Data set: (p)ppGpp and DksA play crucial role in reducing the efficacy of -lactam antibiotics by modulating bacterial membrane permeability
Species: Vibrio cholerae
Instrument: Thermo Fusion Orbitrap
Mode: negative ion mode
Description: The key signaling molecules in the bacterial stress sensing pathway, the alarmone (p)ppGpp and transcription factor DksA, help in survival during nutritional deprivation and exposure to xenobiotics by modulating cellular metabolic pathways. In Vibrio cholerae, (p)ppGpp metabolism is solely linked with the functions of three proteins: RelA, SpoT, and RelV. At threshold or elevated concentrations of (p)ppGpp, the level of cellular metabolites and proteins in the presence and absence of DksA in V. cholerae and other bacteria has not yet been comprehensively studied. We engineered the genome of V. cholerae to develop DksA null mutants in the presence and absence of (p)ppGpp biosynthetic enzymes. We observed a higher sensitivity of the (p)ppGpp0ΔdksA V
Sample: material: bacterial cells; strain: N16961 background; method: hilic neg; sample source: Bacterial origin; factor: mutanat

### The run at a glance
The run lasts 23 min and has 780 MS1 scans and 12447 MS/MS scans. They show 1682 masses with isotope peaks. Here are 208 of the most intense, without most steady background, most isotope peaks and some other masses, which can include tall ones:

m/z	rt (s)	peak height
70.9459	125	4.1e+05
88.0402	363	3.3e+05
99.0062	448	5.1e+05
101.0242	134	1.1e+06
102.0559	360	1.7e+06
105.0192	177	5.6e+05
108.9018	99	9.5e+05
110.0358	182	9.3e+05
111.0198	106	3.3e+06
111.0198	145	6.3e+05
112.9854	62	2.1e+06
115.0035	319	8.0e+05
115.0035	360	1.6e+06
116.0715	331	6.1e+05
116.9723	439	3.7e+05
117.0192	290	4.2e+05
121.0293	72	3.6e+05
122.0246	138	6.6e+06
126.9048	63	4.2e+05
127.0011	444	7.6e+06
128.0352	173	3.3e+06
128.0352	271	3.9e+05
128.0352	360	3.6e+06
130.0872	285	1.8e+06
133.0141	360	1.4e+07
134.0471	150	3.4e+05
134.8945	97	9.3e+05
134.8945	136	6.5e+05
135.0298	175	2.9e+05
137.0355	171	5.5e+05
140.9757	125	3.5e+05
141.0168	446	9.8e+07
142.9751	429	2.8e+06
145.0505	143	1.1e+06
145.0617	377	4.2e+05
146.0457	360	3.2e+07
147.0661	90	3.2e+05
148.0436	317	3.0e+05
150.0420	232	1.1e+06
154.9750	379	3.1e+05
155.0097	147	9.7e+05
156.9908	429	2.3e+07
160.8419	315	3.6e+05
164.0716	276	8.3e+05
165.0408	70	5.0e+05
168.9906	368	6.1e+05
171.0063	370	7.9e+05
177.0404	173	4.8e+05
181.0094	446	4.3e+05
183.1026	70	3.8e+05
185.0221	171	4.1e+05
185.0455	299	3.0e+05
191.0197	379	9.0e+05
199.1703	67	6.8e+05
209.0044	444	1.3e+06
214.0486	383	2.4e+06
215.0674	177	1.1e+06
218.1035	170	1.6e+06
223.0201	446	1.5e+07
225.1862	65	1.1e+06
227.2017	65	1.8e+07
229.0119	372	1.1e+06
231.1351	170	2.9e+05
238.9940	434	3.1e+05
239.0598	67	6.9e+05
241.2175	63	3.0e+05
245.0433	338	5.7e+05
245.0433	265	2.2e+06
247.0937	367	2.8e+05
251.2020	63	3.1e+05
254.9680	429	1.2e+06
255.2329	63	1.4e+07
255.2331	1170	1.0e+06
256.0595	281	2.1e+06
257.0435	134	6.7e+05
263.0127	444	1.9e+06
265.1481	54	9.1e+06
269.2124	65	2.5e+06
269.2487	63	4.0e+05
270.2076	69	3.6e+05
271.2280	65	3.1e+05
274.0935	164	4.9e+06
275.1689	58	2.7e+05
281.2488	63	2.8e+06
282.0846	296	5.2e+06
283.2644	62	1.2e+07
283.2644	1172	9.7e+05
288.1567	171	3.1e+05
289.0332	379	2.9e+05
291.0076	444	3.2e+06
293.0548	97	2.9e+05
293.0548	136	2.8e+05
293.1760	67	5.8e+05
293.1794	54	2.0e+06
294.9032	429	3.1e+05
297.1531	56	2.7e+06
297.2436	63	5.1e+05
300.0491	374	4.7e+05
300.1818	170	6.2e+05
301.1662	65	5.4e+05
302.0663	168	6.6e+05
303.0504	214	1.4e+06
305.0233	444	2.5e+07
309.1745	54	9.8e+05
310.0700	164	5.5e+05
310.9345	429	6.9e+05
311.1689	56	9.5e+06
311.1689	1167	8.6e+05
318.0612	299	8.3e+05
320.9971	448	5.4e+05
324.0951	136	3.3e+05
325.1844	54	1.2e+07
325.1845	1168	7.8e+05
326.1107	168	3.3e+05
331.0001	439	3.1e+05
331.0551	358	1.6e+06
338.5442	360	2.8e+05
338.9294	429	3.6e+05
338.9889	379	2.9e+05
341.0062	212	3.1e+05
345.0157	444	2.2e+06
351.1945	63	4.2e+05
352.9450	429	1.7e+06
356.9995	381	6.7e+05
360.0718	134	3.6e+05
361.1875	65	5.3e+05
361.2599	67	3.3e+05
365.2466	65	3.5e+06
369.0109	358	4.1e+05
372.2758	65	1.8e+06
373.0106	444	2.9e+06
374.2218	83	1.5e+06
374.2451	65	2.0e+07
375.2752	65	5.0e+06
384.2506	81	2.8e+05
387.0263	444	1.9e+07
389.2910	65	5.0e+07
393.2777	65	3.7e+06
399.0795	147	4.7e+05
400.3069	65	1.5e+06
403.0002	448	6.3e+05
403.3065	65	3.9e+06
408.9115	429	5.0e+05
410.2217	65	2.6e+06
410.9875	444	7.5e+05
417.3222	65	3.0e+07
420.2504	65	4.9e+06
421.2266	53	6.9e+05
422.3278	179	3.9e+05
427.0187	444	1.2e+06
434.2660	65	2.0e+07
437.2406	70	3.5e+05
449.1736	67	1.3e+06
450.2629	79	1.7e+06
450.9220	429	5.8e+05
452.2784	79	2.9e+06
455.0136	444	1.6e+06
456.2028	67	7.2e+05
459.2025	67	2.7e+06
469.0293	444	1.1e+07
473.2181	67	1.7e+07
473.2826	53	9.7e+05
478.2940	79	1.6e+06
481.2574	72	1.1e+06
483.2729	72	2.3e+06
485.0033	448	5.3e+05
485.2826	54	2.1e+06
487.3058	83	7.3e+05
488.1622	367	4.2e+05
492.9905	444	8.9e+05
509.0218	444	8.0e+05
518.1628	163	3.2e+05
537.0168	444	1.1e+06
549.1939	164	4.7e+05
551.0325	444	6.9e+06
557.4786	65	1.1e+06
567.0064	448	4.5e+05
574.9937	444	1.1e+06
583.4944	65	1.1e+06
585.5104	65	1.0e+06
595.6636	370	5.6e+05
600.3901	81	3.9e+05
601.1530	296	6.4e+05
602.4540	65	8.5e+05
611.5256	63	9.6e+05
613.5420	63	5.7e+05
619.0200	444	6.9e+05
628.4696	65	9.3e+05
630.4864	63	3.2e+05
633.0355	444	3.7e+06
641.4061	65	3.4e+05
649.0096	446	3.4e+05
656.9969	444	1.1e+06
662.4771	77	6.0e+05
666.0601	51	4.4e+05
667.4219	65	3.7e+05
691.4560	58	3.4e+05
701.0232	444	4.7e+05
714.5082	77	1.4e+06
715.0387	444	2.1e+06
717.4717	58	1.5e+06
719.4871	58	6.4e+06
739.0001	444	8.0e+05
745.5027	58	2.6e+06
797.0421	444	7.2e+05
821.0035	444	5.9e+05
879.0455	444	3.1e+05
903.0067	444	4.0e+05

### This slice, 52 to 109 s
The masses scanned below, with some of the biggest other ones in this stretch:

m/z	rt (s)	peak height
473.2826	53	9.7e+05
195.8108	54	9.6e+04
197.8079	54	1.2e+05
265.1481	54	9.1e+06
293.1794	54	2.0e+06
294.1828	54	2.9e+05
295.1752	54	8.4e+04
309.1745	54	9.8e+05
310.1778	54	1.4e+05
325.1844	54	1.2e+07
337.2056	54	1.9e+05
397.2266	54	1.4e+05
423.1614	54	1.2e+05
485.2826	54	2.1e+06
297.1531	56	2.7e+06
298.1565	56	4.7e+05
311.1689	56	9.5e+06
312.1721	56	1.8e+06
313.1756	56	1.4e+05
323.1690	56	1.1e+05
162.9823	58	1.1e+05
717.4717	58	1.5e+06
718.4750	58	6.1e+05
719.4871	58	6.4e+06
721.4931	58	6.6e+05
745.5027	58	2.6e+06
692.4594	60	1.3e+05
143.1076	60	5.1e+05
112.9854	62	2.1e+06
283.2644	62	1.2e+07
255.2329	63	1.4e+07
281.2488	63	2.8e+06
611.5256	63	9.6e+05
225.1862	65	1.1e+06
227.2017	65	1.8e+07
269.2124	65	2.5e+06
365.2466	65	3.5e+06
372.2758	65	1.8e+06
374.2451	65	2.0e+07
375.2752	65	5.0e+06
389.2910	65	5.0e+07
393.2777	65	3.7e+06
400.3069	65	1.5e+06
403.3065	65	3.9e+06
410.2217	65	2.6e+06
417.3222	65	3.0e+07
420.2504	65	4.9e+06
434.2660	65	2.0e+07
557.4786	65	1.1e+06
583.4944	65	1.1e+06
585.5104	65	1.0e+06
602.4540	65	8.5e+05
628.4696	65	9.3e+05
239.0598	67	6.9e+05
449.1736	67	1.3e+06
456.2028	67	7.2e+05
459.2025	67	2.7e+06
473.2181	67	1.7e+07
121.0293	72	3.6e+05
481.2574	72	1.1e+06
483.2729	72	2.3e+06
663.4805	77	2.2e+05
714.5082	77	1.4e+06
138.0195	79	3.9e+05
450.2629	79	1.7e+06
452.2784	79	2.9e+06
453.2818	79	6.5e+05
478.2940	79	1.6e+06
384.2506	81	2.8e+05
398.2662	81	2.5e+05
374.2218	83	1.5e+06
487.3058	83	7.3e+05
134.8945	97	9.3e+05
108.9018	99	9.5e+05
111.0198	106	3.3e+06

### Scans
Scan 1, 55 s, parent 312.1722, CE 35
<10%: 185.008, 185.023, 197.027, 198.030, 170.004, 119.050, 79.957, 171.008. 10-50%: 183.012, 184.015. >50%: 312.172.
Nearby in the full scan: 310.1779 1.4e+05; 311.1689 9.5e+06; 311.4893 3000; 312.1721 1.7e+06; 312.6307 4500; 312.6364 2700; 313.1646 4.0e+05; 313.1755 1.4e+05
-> Ion C17H27O3S-, likely [M-H]- of C17H28O3S; structure open. Estimated probability 0.93. Likely class: Benzene and substituted derivatives. What was isolated is the M+1 isotope of that ion.

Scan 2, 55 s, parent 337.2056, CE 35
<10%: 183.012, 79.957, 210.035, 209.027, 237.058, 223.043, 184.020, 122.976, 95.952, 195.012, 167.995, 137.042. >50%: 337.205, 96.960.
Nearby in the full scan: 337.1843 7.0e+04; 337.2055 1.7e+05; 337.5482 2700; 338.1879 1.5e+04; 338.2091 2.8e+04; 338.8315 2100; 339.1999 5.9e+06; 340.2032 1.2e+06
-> [M-H]- of C16H34O5S; probably 2-tetradecoxyethyl hydrogen sulfate, CCCCCCCCCCCCCCOCCOS(=O)(=O)O or a near isomer. Estimated probability 0.78. Likely class: Organic sulfuric acids and derivatives.
Annotated peaks: 337.205 precursor; 96.960 HO4S-

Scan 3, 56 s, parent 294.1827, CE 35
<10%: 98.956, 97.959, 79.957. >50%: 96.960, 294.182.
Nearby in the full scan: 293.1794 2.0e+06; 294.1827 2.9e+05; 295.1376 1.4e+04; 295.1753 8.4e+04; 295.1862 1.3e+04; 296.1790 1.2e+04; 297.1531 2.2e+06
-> Ion C14H29O4S-, likely [M-H]- of C14H30O4S; structure open. Estimated probability 0.91. Likely class: Organic sulfuric acids and derivatives. What was isolated is the M+1 isotope of that ion.

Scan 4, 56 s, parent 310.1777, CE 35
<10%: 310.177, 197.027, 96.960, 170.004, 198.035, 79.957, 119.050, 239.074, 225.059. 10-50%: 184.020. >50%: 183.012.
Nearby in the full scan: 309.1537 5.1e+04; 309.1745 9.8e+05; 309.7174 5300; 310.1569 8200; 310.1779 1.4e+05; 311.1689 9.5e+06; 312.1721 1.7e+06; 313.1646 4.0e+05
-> Ion formula C14H29O5S-; adduct and structure open. What was isolated is the M+1 isotope of that ion.

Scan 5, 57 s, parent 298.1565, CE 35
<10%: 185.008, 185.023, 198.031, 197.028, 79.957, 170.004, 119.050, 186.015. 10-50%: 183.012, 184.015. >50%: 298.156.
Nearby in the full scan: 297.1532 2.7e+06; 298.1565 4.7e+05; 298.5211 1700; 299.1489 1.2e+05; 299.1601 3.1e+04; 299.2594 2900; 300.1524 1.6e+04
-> Ion C16H25O3S-, likely [M-H]- of C16H26O3S; structure open. Estimated probability 0.93. Likely class: Benzene and substituted derivatives. What was isolated is the M+1 isotope of that ion.

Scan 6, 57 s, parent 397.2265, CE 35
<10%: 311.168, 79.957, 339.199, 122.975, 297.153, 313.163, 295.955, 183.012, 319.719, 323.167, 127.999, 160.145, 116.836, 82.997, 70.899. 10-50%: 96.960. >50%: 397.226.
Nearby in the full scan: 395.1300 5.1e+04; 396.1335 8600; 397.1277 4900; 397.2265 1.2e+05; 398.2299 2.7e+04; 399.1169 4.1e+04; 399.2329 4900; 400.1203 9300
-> [M-H]- of C18H38O7S; a weak lead is 2-[2-(2-dodecoxyethoxy)ethoxy]ethyl hydrogen sulfate, CCCCCCCCCCCCOCCOCCOCCOS(=O)(=O)O or something close to it. Estimated probability 0.60. Likely class: Organic sulfuric acids and derivatives.
Annotated peaks: 397.226 precursor; 311.168 C17H27O3S-; 297.153 C16H25O3S-; 122.975 C2H3O4S-; 96.960 HO4S-

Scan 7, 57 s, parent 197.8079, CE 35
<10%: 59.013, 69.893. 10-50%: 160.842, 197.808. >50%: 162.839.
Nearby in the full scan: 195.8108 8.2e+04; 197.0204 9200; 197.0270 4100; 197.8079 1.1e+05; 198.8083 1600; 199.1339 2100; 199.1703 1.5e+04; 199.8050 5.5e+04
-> Likely inorganic or metal-containing ion. Estimated probability 0.80.

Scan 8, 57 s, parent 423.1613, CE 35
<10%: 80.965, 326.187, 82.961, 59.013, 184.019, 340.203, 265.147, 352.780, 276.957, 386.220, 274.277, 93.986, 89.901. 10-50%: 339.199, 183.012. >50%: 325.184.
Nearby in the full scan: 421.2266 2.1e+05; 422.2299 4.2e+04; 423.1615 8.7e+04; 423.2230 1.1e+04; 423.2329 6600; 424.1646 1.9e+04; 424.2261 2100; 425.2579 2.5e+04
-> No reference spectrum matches. Candidate ion formulas, none certain: C18H32O7PS- 0.12. Neutral losses: H3PO4 to 325.184.

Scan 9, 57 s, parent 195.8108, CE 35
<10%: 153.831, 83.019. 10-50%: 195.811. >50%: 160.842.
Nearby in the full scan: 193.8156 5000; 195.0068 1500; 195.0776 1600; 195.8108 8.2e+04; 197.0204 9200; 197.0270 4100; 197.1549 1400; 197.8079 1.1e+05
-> Likely inorganic or metal-containing ion. A better scan would help confirm this. Estimated probability 0.78.

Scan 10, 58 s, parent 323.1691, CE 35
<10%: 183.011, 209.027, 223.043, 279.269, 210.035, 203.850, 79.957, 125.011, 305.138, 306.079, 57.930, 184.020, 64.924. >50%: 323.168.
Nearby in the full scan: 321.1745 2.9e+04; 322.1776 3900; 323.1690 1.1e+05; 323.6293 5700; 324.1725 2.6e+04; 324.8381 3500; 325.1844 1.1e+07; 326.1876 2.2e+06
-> Best ion formula, uncertain: C18H27O3S-. The call may need more than this one scan. Estimated probability 0.73.
Annotated peaks: 323.168 precursor; 223.043 C11H11O3S-; 210.035 C10H10O3S-•; 209.027 C10H9O3S-; 184.020 C8H8O3S-•; 183.011 C8H7O3S-

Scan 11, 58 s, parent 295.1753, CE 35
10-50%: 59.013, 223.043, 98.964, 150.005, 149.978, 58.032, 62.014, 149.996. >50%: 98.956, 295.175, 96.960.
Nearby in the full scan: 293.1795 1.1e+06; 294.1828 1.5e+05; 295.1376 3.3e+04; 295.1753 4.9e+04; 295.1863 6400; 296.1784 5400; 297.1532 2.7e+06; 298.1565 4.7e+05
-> Likely inorganic or metal-containing ion. Estimated probability 0.80.

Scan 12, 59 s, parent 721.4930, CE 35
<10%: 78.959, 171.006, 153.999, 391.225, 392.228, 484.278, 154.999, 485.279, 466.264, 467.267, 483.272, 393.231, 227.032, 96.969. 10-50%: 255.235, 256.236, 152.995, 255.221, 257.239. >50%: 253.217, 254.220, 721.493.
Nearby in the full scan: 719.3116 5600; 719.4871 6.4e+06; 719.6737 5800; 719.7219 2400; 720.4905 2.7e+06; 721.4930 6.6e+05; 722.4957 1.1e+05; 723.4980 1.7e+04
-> Ion formula C38H72O10P-; adduct and structure open. What was isolated is the M+2 isotope of that ion.

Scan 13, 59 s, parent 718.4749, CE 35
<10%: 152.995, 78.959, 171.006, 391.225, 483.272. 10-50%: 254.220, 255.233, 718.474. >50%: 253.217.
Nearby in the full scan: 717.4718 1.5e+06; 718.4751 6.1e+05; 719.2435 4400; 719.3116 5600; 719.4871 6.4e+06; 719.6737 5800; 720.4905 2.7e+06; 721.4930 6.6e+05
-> Best ion formula, uncertain: C38H70O10P-.

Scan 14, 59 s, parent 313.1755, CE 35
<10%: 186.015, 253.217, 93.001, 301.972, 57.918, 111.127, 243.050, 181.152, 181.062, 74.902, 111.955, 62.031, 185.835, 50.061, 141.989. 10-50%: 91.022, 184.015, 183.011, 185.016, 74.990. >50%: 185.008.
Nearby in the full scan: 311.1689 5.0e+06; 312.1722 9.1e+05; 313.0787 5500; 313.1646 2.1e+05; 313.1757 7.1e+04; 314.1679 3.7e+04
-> Best ion formula, uncertain: C17H27O3S-. What was isolated is the M+2 isotope of that ion. The spectrum may be mixed.

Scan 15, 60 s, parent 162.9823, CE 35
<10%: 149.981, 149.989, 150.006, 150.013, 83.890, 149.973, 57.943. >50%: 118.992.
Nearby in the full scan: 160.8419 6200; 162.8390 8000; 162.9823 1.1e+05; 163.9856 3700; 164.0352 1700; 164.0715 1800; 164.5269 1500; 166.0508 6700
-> [M-H]- of C3HF5O2; best candidate, uncertain: PFPrA, O=C(O)C(F)(F)C(F)(F)F. Estimated probability 0.65.
Annotated peaks: 118.992 C2F5- (loss of CO2)
Structure candidates for C3HF5O2 [M-H]-, most likely first: PFPrA, O=C(O)C(F)(F)C(F)(F)F (0.65); none of these (0.35)

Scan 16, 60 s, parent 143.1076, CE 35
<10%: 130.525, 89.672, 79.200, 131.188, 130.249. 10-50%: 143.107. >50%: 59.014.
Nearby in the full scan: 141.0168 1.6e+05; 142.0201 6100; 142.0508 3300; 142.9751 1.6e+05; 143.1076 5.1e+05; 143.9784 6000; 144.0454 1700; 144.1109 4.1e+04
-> Ion C8H15O2-, likely [M-H]- of C8H16O2; structure open. A better scan would help confirm this. Estimated probability 0.81.
Annotated peaks: 143.107 precursor; 59.014 C2H3O2- (loss of C6H12)
Structure candidates for C8H16O2 [M-H]-, most likely first: Hexyl acetate, CCCCCCOC(C)=O (0.22); none of these (0.78)

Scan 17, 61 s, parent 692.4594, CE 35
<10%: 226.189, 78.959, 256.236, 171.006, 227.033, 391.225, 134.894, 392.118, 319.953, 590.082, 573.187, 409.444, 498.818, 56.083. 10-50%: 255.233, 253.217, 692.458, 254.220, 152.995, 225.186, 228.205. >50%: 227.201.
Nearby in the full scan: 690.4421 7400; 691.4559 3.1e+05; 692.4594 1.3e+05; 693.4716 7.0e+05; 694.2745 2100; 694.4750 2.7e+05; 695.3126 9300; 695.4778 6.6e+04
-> Best ion formula, uncertain: C36H68O10P-.

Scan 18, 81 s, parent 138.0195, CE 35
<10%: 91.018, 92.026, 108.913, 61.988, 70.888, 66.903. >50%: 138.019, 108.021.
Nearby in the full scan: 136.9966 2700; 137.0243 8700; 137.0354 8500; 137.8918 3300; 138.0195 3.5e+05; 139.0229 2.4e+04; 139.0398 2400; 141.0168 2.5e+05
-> Ion C6H4NO3-, likely [M-H]- of C6H5NO3; structure open.

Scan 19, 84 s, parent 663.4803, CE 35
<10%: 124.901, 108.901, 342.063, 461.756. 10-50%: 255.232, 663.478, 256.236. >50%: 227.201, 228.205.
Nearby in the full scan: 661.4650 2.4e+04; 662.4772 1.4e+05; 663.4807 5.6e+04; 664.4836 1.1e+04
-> [M-H]- of PE 30:0, C35H70NO8P. What was isolated is the M+1 isotope of that ion. Estimated probability 0.92.

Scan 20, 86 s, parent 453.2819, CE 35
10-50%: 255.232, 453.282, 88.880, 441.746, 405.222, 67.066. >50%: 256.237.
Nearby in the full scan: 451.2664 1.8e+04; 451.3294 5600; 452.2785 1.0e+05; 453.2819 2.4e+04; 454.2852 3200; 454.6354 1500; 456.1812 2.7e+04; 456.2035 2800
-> Ion formula C21H43NO7P-; adduct and structure open. What was isolated is the M+1 isotope of that ion.

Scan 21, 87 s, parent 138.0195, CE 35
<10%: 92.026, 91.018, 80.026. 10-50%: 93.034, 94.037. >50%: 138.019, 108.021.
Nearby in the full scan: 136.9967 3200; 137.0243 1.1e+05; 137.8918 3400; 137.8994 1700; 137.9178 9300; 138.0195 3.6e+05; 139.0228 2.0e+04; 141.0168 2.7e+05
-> Ion C6H4NO3-, likely [M-H]- of C6H5NO3; structure open.

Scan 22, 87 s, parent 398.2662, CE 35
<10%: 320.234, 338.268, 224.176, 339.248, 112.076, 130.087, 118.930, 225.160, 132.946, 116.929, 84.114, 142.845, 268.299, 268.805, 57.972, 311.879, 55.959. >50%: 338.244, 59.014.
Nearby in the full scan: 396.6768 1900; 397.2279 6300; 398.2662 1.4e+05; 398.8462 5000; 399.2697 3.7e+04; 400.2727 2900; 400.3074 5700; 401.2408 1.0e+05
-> Best ion formula, uncertain: C20H36N3O5-. Estimated probability 0.89.
Annotated peaks: 338.244 C18H32N3O3- (loss of C2H4O2); 320.234 C18H30N3O2- (loss of C2H6O3); 224.176 C12H22N3O-; 130.087 C6H12NO2-; 112.076 C6H10NO-; 59.014 C2H3O2-

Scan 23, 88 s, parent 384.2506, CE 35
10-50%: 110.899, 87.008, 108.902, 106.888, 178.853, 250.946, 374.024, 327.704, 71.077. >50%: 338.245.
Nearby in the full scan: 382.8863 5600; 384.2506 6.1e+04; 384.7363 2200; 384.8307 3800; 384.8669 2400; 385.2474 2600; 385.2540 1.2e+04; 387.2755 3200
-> Appears at about the same time as scan 22, and together they fit one molecule, C18H33N3O3, as [M+CH3COO]- there and [M+HCOO]- here. The ion is then C19H34N3O5-.

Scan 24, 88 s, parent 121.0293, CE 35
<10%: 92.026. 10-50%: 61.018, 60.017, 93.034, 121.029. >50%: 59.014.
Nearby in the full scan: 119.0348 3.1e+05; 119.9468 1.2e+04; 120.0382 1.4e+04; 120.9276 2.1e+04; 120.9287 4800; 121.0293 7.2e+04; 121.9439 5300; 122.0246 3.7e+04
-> Ion C7H5O2-, likely [M-H]- of C7H6O2; structure open.

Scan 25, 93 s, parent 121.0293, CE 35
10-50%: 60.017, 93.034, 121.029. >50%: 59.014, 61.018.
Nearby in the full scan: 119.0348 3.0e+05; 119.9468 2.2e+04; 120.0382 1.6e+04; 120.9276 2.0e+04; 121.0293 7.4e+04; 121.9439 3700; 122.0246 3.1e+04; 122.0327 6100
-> Ion C7H5O2-, likely [M-H]- of C7H6O2; structure open.

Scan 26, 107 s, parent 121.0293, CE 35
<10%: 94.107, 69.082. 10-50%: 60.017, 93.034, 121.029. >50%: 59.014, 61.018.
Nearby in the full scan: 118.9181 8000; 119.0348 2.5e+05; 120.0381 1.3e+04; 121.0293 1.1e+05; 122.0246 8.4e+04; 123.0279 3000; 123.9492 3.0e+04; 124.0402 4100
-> Ion C7H5O2-, likely [M-H]- of C7H6O2; structure open.

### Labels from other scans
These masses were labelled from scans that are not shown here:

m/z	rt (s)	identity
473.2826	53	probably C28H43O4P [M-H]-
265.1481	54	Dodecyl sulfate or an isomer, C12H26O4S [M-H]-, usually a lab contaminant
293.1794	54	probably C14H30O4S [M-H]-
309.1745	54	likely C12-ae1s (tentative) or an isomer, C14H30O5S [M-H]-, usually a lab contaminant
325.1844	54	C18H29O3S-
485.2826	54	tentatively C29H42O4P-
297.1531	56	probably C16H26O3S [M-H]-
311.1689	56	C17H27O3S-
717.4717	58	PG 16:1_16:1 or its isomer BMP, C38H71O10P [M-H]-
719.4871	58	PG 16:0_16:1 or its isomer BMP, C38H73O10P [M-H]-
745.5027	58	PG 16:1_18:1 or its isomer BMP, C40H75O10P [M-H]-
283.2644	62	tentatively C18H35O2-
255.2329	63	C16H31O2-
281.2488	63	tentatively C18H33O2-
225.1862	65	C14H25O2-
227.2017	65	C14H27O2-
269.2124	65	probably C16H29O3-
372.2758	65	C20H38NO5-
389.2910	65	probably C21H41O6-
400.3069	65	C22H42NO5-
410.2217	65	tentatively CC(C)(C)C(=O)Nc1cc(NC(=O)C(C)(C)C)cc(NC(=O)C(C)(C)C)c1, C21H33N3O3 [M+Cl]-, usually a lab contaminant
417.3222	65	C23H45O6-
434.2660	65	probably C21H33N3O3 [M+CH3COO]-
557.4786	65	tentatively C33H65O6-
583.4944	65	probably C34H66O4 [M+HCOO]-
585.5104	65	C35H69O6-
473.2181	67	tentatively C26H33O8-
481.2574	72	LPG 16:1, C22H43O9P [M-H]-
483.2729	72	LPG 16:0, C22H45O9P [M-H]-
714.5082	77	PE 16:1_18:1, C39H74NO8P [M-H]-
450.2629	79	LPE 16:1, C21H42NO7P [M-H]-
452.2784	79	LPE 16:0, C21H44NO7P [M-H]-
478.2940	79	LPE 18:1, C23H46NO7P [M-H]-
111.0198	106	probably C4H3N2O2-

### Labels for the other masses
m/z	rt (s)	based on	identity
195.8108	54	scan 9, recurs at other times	probably an inorganic or metal-containing ion (perhaps background, or a peak's tail)
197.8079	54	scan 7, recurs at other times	probably an inorganic or metal-containing ion (perhaps background, or a peak's tail)
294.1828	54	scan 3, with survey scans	probably an isotope peak of 293.1794
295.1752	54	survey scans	probably an isotope peak of 293.1794
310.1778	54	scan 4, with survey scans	probably an isotope peak of 309.1745
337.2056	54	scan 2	likely 2-tetradecoxyethyl hydrogen sulfate or an isomer, C16H34O5S [M-H]-, usually a lab contaminant
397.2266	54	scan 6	tentatively 2-[2-(2-dodecoxyethoxy)ethoxy]ethyl hydrogen sulfate or an isomer, C18H38O7S [M-H]-, usually a lab contaminant
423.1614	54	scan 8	unknown
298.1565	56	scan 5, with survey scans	probably an isotope peak of 297.1531
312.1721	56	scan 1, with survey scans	probably an isotope peak of 311.1689
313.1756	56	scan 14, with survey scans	probably an isotope peak of 311.1689
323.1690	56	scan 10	tentatively C18H27O3S-
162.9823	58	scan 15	tentatively PFPrA, C3HF5O2 [M-H]-
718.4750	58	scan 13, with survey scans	probably an isotope peak of 717.4717
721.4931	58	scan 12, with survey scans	probably an isotope peak of 719.4871
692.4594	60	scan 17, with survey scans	probably an isotope peak of 691.4560
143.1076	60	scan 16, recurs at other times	probably C8H16O2 [M-H]- (perhaps background, or a peak's tail)
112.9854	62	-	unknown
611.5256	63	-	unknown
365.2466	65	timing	probably [M+Cl]- of the molecule that gives 389.2910 (C19H38O4)
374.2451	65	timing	probably [M-H]- of the molecule that gives 410.2217 (C21H33N3O3), usually a lab contaminant
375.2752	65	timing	probably [M+HCOO]- of the molecule that gives 389.2910 (C19H38O4)
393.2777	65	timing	probably [M+Cl]- of the molecule that gives 417.3222 (C21H42O4)
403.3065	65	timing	probably [M+HCOO]- of the molecule that gives 417.3222 (C21H42O4)
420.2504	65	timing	probably [M+HCOO]- of the molecule that gives 410.2217 (C21H33N3O3), usually a lab contaminant
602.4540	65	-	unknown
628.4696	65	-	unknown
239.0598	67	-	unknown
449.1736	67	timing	probably [M+Cl]- of the molecule that gives 473.2181 (tentatively C24H30O6)
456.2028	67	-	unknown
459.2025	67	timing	probably [M+HCOO]- of the molecule that gives 473.2181 (tentatively C24H30O6)
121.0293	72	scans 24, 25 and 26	probably C7H6O2 [M-H]-
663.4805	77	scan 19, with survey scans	probably an isotope peak of 662.4771
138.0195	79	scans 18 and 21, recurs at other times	probably C6H5NO3 [M-H]- (perhaps background, or a peak's tail)
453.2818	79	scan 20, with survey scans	probably an isotope peak of 452.2784
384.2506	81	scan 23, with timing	probably [M+HCOO]- of the molecule that gives 398.2662 (tentatively C18H33N3O3)
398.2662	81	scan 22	tentatively C20H36N3O5-, which with 384.2506 and 374.2218 fits [M+CH3COO]- of C18H33N3O3
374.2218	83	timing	probably [M+Cl]- of the molecule that gives 398.2662 (tentatively C18H33N3O3)
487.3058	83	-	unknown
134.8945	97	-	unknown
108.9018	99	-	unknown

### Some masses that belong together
- At 65 s, 3 masses probably come from one molecule, tentatively CC(C)(C)C(=O)Nc1cc(NC(=O)C(C)(C)C)cc(NC(=O)C(C)(C)C)c1 (C21H33N3O3), usually a lab contaminant: 410.2217 [M+Cl]-, 374.2451 [M-H]- and 420.2504 [M+HCOO]-.
- At 65 s, 3 masses probably come from one molecule, C19H38O4: 389.2910 [M+CH3COO]-, 375.2752 [M+HCOO]- and 365.2466 [M+Cl]-.
- At 65 s, 3 masses probably come from one molecule, C21H42O4: 417.3222 [M+CH3COO]-, 403.3065 [M+HCOO]- and 393.2777 [M+Cl]-.
- At 67 s, 3 masses probably come from one molecule, C24H30O6: 473.2181 [M+CH3COO]-, 459.2025 [M+HCOO]- and 449.1736 [M+Cl]-.
- At 81 s, 3 masses probably come from one molecule, C18H33N3O3: 398.2662 [M+CH3COO]-, 384.2506 [M+HCOO]- and 374.2218 [M+Cl]-.